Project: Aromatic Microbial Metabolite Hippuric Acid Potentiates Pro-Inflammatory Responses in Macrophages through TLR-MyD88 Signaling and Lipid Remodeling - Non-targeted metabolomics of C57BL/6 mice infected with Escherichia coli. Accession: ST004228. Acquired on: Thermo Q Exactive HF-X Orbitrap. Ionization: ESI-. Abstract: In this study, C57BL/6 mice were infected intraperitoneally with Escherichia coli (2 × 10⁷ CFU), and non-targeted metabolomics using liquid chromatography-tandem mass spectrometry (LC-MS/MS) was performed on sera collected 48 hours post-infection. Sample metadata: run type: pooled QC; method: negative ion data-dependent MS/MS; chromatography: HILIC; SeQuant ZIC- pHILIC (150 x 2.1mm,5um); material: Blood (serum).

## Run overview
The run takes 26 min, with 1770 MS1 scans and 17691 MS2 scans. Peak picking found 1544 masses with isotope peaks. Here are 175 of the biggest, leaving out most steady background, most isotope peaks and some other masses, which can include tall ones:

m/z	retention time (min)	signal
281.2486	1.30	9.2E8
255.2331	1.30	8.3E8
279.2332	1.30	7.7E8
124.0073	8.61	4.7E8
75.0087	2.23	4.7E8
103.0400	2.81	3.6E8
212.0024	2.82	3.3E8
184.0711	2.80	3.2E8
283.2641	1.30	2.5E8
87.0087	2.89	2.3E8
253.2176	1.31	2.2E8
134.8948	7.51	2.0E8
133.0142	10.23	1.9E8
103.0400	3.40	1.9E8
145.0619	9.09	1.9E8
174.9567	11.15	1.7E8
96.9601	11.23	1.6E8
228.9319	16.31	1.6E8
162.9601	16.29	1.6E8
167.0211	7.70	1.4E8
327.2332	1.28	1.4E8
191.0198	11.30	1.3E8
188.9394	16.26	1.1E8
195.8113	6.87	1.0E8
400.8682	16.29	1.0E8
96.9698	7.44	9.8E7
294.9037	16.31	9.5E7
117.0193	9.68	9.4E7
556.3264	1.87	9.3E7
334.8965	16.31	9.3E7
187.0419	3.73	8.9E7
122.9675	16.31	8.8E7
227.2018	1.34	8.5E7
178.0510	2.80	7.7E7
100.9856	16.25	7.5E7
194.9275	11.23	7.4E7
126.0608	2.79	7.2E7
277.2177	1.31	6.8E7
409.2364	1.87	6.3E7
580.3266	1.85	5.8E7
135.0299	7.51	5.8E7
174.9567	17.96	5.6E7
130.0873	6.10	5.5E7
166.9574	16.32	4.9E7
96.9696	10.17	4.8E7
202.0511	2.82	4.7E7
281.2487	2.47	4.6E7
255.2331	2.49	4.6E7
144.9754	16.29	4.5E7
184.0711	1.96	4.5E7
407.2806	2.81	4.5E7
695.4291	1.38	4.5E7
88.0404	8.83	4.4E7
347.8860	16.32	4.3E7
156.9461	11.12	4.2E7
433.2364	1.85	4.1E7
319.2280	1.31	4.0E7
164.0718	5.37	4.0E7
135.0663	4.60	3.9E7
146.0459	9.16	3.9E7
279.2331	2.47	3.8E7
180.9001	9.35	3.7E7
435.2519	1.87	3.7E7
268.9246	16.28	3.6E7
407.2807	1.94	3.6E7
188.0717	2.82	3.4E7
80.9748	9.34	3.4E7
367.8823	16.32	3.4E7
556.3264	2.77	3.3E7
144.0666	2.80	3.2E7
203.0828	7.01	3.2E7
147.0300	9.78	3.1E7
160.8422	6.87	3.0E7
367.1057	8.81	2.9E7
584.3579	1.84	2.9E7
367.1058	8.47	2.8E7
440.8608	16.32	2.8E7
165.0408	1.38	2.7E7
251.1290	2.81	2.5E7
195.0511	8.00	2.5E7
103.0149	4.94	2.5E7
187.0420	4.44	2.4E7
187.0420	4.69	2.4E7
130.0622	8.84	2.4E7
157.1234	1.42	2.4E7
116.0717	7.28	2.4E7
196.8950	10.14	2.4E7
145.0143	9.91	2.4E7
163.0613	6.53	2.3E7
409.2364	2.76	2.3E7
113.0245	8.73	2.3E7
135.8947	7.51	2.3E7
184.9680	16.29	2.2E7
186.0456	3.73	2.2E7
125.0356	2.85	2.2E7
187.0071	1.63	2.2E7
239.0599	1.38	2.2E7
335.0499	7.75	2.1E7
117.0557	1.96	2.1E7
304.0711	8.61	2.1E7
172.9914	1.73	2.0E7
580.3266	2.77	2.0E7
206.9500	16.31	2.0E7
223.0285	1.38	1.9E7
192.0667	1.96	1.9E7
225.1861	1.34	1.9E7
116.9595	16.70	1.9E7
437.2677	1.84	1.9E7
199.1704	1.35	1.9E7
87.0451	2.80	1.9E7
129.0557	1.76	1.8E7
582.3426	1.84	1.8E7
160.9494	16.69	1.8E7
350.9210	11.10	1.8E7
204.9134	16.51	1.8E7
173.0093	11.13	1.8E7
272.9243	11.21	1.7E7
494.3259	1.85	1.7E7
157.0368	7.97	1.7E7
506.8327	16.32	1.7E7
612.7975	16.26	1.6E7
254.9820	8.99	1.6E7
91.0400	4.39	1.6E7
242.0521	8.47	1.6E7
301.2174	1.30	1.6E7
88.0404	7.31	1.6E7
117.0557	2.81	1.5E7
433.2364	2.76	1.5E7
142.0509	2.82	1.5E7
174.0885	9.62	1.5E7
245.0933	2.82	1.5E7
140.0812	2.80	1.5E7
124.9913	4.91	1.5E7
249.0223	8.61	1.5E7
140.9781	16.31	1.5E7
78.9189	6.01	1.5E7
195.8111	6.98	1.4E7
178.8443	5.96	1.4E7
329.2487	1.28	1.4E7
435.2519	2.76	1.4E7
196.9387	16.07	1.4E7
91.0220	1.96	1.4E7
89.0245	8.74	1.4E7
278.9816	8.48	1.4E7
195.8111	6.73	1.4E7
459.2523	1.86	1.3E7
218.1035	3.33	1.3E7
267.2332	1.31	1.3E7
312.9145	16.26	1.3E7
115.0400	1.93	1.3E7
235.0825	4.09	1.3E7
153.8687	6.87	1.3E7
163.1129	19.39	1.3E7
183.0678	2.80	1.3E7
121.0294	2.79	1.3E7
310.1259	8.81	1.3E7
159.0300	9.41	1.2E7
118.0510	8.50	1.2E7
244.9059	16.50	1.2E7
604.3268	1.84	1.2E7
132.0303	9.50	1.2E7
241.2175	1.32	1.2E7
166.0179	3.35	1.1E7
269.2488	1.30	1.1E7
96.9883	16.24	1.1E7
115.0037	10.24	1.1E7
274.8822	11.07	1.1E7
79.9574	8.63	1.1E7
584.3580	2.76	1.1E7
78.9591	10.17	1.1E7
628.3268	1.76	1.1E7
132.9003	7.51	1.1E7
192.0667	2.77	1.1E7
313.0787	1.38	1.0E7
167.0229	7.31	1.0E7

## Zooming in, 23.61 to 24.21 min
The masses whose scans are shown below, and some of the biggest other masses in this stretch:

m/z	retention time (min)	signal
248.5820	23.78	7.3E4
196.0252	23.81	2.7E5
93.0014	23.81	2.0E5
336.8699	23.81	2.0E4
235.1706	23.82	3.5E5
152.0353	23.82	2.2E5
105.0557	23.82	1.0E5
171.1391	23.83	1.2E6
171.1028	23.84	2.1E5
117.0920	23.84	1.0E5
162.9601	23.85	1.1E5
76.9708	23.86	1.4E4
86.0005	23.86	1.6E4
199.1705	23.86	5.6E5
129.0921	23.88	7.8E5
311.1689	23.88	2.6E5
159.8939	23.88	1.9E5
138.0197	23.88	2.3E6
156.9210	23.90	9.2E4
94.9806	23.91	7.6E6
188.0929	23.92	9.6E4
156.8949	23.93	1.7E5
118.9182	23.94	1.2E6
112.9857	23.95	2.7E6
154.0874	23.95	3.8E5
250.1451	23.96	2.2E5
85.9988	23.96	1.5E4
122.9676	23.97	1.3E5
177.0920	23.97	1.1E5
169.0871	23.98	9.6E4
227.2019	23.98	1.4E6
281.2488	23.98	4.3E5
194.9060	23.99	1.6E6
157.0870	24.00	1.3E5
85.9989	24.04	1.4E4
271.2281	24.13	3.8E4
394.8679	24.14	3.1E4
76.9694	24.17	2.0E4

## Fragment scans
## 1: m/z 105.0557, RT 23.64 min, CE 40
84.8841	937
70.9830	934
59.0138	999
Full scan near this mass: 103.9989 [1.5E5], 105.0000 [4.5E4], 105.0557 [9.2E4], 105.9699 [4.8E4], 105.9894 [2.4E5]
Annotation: C4H9O3-; most likely C4H10O3 as [M-H]-. No structure assigned. Much of the strong signal is not assigned to this ion.

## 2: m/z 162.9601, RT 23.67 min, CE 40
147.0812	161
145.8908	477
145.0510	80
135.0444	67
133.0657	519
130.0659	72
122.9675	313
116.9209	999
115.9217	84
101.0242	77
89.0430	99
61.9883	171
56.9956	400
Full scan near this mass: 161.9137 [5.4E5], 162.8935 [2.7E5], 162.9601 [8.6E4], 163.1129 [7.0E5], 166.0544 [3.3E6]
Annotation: Unassigned. The spectrum may be mixed.

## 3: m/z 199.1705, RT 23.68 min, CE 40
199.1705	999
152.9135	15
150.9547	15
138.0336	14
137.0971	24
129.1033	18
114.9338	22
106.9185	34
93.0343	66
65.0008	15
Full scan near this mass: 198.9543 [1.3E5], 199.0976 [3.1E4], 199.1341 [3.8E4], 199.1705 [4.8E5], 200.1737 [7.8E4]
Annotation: C12H23O2-; most likely C12H24O2 as [M-H]-. No structure assigned.

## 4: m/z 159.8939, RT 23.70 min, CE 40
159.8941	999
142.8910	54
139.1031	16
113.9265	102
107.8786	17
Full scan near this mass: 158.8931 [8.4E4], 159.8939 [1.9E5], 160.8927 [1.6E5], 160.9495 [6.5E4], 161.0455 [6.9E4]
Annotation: Reads as inorganic or metal-containing ion.

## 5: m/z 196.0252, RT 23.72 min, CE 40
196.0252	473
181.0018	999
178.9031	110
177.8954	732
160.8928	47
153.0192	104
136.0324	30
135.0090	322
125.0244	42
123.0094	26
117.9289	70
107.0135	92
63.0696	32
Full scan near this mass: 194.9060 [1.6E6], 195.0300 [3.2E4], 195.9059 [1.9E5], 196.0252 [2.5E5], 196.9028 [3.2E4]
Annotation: C8H6NO5-; most likely C8H7NO5 as [M-H]-. No structure assigned. Class: Benzene and substituted derivatives.
Structure candidates for C8H7NO5 [M-H]-, most likely first: 5-Nitrovanillin, COc1cc(C=O)cc([N+](=O)[O-])c1O: 0.60; (4-hydroxy-3-methoxyphenyl)-nitromethanone, COc1cc(C(=O)[N+](=O)[O-])ccc1O: 0.03; other: 0.37
Peaks: 196.0252: C8H6NO5- (precursor); 153.0192: C7H5O4- loss of HNCO; 125.0244: C6H5O3- loss of C2HNO2

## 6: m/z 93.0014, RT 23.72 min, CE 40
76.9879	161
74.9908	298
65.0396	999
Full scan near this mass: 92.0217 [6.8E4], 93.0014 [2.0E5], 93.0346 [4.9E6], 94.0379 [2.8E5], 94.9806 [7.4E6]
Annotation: Ion formula probably C2H5O2S-. This ion alone may not settle the call. The spectrum may be mixed.

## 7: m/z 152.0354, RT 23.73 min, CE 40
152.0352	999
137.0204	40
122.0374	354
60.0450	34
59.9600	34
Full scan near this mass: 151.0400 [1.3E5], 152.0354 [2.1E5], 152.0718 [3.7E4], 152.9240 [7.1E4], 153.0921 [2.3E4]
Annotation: C7H6NO3-; most likely C7H7NO3 as [M-H]-. No structure assigned.

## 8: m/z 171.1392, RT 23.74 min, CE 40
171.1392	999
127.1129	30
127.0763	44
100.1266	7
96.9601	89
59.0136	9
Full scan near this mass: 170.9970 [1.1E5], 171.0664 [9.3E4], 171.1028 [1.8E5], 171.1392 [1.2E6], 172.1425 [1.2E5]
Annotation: C10H19O2-; most likely C10H20O2 as [M-H]-. No structure assigned.

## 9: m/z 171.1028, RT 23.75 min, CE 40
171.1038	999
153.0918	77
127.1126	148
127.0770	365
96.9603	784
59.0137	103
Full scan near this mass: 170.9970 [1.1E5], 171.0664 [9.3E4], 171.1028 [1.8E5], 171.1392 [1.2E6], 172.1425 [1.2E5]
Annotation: Ion formula probably C9H15O3-. The spectrum may be mixed.

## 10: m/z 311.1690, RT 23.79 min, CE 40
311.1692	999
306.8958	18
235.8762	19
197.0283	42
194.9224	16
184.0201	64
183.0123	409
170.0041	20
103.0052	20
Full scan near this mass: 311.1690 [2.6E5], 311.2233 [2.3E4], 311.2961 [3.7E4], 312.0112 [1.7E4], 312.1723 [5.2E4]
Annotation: C17H27O3S-; most likely C17H28O3S as [M-H]-. No structure assigned. Class: Benzene and substituted derivatives.
Structure candidates for C17H28O3S [M-H]-, most likely first: 4-undecan-3-ylbenzenesulfonic acid, CCCCCCCCC(CC)c1ccc(S(=O)(=O)O)cc1: 0.13; 4-undecan-6-ylbenzenesulfonic acid, CCCCCC(CCCCC)c1ccc(S(=O)(=O)O)cc1: 0.11; C11-LAS, CCCCCCC(CCCC)c1ccc(S(=O)(=O)O)cc1: 0.07; 4-undecan-2-ylbenzenesulfonic acid, CCCCCCCCCC(C)c1ccc(S(=O)(=O)O)cc1: 0.07; other: 0.62
Peaks: 311.1692: C17H27O3S- (precursor); 197.0283: C9H9O3S-; 184.0201: C8H8O3S-•; 183.0123: C8H7O3S-

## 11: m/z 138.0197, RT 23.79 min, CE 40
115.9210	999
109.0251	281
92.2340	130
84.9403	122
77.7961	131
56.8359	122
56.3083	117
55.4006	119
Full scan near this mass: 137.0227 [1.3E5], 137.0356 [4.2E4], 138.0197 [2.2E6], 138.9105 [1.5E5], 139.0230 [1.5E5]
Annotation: The ion is C6H4NO3-. Much of the strong signal is not assigned to this ion.

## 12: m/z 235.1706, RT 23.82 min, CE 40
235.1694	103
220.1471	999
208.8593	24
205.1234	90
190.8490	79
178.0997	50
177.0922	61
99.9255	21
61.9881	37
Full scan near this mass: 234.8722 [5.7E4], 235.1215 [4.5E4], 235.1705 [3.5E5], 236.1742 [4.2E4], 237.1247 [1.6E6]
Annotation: C15H23O2-; most likely C15H24O2 as [M-H]-. No structure assigned. Class: Phenols.
Structure candidates for C15H24O2 [M-H]-, most likely first: 2,6-di-tert-butyl-4-methoxyphenol, COc1cc(C(C)(C)C)c(O)c(C(C)(C)C)c1: 0.31; 2,5-Di-tert-butyl-4-methoxyphenol, COc1cc(C(C)(C)C)c(O)cc1C(C)(C)C: 0.16; other: 0.53
Peaks: 235.1694: C15H23O2- (precursor); 220.1471: C14H20O2-•; 205.1234: C13H17O2- loss of C2H6; 177.0922: C11H13O2- loss of C4H10

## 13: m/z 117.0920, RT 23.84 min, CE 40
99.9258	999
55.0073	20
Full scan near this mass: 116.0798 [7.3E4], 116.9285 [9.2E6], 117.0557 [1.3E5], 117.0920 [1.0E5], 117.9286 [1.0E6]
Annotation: Ion formula probably C6H13O2-. The spectrum may be mixed.

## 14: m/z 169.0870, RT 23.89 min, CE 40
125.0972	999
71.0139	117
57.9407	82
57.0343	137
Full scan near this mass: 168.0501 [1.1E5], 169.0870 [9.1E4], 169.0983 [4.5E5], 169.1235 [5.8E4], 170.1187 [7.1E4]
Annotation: C9H13O3-; most likely C9H14O3 as [M-H]-. No structure assigned.
Structure candidates for C9H14O3 [M-H]-, most likely first: CC(=O)C1CC(C(=O)O)C1(C)C: 0.09; 2,2-dimethyl-4-oxocyclohexane-1-carboxylic acid, CC1(C)CC(=O)CCC1C(=O)O: 0.08; 3,3-dimethyl-4-oxocyclohexane-1-carboxylic acid, CC1(C)CC(C(=O)O)CCC1=O: 0.05; 2,2-dimethyl-5-oxocyclohexane-1-carboxylic acid, CC1(C)CCC(=O)CC1C(=O)O: 0.04; 1-methyl-2-oxabicyclo[2.2.2]octane-3-carboxylic acid, CC12CCC(CC1)C(C(=O)O)O2: 0.03; other: 0.71
Peaks: 125.0972: C8H13O- loss of CO2; 71.0139: C3H3O2- loss of C6H10O; 57.0343: C3H5O-

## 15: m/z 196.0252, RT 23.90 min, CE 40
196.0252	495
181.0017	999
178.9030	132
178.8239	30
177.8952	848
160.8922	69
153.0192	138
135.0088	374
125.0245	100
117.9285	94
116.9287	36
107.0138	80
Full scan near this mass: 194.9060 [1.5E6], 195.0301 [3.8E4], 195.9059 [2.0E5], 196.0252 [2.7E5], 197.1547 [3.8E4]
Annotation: C8H6NO5-; most likely C8H7NO5 as [M-H]-. No structure assigned. Class: Benzene and substituted derivatives.
Structure candidates for C8H7NO5 [M-H]-, most likely first: 5-Nitrovanillin, COc1cc(C=O)cc([N+](=O)[O-])c1O: 0.60; (4-hydroxy-3-methoxyphenyl)-nitromethanone, COc1cc(C(=O)[N+](=O)[O-])ccc1O: 0.03; other: 0.37
Peaks: 196.0252: C8H6NO5- (precursor); 153.0192: C7H5O4- loss of HNCO; 125.0245: C6H5O3- loss of C2HNO2

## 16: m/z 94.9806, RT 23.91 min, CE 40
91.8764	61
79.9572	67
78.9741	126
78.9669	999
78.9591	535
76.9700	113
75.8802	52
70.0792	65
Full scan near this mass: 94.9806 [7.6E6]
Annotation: Reads as inorganic or metal-containing ion.

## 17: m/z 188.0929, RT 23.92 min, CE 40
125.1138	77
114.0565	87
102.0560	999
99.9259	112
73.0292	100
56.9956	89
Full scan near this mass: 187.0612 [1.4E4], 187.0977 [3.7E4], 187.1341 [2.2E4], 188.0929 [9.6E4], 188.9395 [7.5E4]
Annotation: The ion is C8H14NO4-. Class: Carboxylic acids and derivatives.
Peaks: 114.0565: C5H8NO2- loss of C3H6O2; 102.0560: C4H8NO2- loss of C4H6O2; 73.0292: C3H5O2-

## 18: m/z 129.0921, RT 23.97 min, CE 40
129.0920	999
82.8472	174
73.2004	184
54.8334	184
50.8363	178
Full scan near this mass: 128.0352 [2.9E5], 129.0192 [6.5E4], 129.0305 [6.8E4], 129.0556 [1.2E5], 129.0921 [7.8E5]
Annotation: Ion formula probably C7H13O2-. A better scan would help confirm this.

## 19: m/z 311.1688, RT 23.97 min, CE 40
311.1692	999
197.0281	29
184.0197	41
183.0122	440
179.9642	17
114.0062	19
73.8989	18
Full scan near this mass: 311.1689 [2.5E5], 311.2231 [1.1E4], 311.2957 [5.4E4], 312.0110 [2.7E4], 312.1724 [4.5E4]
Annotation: C17H27O3S-; most likely C17H28O3S as [M-H]-. No structure assigned. Class: Benzene and substituted derivatives.
Structure candidates for C17H28O3S [M-H]-, most likely first: 4-undecan-3-ylbenzenesulfonic acid, CCCCCCCCC(CC)c1ccc(S(=O)(=O)O)cc1: 0.13; 4-undecan-6-ylbenzenesulfonic acid, CCCCCC(CCCCC)c1ccc(S(=O)(=O)O)cc1: 0.11; C11-LAS, CCCCCCC(CCCC)c1ccc(S(=O)(=O)O)cc1: 0.07; 4-undecan-2-ylbenzenesulfonic acid, CCCCCCCCCC(C)c1ccc(S(=O)(=O)O)cc1: 0.07; other: 0.62
Peaks: 311.1692: C17H27O3S- (precursor); 197.0281: C9H9O3S-; 183.0122: C8H7O3S-

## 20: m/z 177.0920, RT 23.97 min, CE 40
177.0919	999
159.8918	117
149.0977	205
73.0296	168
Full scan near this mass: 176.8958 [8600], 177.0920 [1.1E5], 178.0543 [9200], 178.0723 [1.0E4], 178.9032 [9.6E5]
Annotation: C11H13O2-; most likely C11H14O2 as [M-H]-. No structure assigned.
Peaks: 177.0919: C11H13O2- (precursor); 149.0977: C10H13O- loss of CO; 73.0296: C3H5O2-

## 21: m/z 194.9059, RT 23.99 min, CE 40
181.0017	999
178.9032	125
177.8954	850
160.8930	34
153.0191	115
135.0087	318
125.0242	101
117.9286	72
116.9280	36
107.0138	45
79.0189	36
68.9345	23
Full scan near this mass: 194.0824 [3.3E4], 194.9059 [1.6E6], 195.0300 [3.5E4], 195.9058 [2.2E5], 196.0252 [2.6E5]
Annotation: No confident match or formula.

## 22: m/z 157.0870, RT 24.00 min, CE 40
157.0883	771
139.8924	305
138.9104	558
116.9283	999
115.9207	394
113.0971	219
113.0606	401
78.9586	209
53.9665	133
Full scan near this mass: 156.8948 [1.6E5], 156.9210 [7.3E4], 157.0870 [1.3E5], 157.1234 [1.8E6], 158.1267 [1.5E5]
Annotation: C8H13O3-; most likely C8H14O3 as [M-H]-. No structure assigned. The spectrum may be mixed.

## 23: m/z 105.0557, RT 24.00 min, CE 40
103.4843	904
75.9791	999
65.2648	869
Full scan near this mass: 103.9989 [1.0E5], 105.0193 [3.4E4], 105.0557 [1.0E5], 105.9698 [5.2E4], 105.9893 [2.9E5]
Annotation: Ion formula probably C4H9O3-. A better scan would help confirm this. Much of the strong signal is not assigned to this ion.

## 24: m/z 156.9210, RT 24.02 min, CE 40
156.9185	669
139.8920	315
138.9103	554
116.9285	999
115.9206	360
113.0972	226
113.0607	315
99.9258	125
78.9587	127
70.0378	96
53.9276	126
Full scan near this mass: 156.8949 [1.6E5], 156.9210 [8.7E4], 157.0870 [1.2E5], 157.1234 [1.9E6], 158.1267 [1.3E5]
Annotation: Reads as inorganic or metal-containing ion. The spectrum may be mixed.

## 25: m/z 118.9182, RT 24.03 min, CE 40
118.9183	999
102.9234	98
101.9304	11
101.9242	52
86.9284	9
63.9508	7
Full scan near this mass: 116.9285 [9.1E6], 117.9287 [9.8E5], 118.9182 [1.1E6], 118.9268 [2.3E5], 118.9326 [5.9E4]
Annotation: Reads as inorganic or metal-containing ion. A better scan would help confirm this.

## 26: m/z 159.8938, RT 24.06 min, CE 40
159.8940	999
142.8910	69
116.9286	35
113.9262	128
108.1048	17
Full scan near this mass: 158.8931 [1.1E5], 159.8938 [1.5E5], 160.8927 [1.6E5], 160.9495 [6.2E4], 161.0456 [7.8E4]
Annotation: Reads as inorganic or metal-containing ion.

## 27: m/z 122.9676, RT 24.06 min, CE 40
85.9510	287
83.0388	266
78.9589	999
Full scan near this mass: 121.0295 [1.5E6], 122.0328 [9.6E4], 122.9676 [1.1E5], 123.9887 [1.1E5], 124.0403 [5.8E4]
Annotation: Ion formula probably C2H4O2PS-. Much of the strong signal is not assigned to this ion. The spectrum may be mixed.

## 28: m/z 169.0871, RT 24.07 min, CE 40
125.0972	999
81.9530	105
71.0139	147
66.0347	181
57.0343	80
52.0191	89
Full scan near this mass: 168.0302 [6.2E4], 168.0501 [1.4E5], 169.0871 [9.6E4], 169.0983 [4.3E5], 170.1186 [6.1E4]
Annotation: C9H13O3-; most likely C9H14O3 as [M-H]-. No structure assigned.
Structure candidates for C9H14O3 [M-H]-, most likely first: CC(=O)C1CC(C(=O)O)C1(C)C: 0.09; 2,2-dimethyl-4-oxocyclohexane-1-carboxylic acid, CC1(C)CC(=O)CCC1C(=O)O: 0.08; 3,3-dimethyl-4-oxocyclohexane-1-carboxylic acid, CC1(C)CC(C(=O)O)CCC1=O: 0.05; 2,2-dimethyl-5-oxocyclohexane-1-carboxylic acid, CC1(C)CCC(=O)CC1C(=O)O: 0.04; 1-methyl-2-oxabicyclo[2.2.2]octane-3-carboxylic acid, CC12CCC(CC1)C(C(=O)O)O2: 0.03; other: 0.71
Peaks: 125.0972: C8H13O- loss of CO2; 71.0139: C3H3O2- loss of C6H10O; 57.0343: C3H5O-

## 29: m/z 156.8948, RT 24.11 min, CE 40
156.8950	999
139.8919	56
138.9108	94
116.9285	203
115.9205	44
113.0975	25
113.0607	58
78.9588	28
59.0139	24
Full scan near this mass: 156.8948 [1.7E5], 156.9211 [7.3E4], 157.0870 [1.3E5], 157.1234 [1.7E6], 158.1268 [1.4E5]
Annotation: Reads as inorganic or metal-containing ion. The spectrum may be mixed.

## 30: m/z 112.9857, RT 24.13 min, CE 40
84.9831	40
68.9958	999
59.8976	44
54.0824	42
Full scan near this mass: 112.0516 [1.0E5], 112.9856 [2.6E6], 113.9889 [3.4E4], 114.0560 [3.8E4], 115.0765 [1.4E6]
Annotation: [M-H]- of C2HF3O2, probably Trifluoroacetic acid, O=C(O)C(F)(F)F. Class: Carboxylic acids and derivatives.
Structure candidates for C2HF3O2 [M-H]-, most likely first: Trifluoroacetic acid, O=C(O)C(F)(F)F: 0.76; other: 0.24
Peaks: 68.9958: CF3- loss of CO2

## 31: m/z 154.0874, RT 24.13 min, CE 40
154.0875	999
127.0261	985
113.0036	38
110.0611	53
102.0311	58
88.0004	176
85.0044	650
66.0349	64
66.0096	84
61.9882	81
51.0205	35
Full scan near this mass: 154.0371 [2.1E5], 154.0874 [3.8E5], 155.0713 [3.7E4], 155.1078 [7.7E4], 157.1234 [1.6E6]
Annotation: No annotation.

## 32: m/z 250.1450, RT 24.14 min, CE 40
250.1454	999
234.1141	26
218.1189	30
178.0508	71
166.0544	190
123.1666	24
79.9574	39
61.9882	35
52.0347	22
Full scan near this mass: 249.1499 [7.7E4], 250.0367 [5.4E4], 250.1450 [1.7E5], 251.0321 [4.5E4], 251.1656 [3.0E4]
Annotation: Ion formula probably C14H20NO3-.

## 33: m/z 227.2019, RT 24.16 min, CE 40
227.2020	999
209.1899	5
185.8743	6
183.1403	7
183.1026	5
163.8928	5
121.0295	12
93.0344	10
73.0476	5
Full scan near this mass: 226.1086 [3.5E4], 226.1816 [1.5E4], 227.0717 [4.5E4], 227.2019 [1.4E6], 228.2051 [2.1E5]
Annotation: The ion is C14H27O2-. A better scan would help confirm this.

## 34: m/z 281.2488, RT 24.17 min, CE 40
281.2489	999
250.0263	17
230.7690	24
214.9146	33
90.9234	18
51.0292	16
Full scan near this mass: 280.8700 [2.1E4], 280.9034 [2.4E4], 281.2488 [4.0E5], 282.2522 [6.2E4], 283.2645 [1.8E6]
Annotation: Ion formula probably C18H33O2-.

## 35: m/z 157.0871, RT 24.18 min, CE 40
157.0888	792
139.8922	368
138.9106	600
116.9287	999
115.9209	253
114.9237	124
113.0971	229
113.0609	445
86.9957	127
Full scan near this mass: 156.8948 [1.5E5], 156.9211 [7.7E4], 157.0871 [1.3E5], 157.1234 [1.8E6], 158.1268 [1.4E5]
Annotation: C8H13O3-; most likely C8H14O3 as [M-H]-. No structure assigned. The spectrum may be mixed.

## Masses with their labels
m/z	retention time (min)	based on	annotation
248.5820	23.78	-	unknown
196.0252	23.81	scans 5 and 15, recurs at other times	probably C8H7NO5 [M-H]- (perhaps background, or a peak's tail)
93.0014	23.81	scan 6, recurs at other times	tentatively C2H5O2S- (the spectrum may be mixed) (perhaps background, or a peak's tail)
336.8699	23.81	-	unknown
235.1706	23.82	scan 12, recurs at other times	probably C15H24O2 [M-H]- (perhaps background, or a peak's tail)
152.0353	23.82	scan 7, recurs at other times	probably C7H7NO3 [M-H]- (perhaps background, or a peak's tail)
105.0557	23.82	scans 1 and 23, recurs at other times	probably C4H10O3 [M-H]- (the spectrum may be mixed) (perhaps background, or a peak's tail)
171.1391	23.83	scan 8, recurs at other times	probably C10H20O2 [M-H]- (perhaps background, or a peak's tail)
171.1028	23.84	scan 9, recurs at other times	tentatively C9H15O3- (the spectrum may be mixed) (perhaps background, or a peak's tail)
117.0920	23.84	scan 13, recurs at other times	tentatively C6H13O2- (the spectrum may be mixed) (perhaps background, or a peak's tail)
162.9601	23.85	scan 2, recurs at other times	unknown (perhaps background, or a peak's tail)
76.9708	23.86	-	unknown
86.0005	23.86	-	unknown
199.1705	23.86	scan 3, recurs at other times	probably C12H24O2 [M-H]- (perhaps background, or a peak's tail)
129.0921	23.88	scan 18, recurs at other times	tentatively C7H13O2- (perhaps background, or a peak's tail)
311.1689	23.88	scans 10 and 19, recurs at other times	probably C17H28O3S [M-H]- (perhaps background, or a peak's tail)
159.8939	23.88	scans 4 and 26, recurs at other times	probably an inorganic or metal-containing ion (perhaps background, or a peak's tail)
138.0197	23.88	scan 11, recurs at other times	probably C6H4NO3- (the spectrum may be mixed) (perhaps background, or a peak's tail)
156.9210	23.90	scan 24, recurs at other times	probably an inorganic or metal-containing ion (perhaps background, or a peak's tail)
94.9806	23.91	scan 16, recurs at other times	probably an inorganic or metal-containing ion (perhaps background, or a peak's tail)
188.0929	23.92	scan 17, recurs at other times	C8H14NO4- (perhaps background, or a peak's tail)
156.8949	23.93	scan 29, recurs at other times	probably an inorganic or metal-containing ion (perhaps background, or a peak's tail)
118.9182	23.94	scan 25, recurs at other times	probably an inorganic or metal-containing ion (perhaps background, or a peak's tail)
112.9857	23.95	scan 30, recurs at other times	likely Trifluoroacetic acid, C2HF3O2 [M-H]-, usually a lab contaminant (perhaps background, or a peak's tail)
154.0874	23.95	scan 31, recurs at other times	unknown (perhaps background, or a peak's tail)
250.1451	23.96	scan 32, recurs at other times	tentatively C14H20NO3- (perhaps background, or a peak's tail)
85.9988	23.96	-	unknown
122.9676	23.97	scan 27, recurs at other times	tentatively C2H4O2PS- (the spectrum may be mixed) (perhaps background, or a peak's tail)
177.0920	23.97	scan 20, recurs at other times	probably C11H14O2 [M-H]- (perhaps background, or a peak's tail)
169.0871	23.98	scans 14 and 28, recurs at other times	probably C9H14O3 [M-H]- (perhaps background, or a peak's tail)
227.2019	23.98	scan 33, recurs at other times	probably C14H27O2- (perhaps background, or a peak's tail)
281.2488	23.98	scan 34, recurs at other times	tentatively C18H33O2- (perhaps background, or a peak's tail)
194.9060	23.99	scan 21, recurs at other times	unknown (perhaps background, or a peak's tail)
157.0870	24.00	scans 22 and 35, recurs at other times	probably C8H14O3 [M-H]- (the spectrum may be mixed) (perhaps background, or a peak's tail)
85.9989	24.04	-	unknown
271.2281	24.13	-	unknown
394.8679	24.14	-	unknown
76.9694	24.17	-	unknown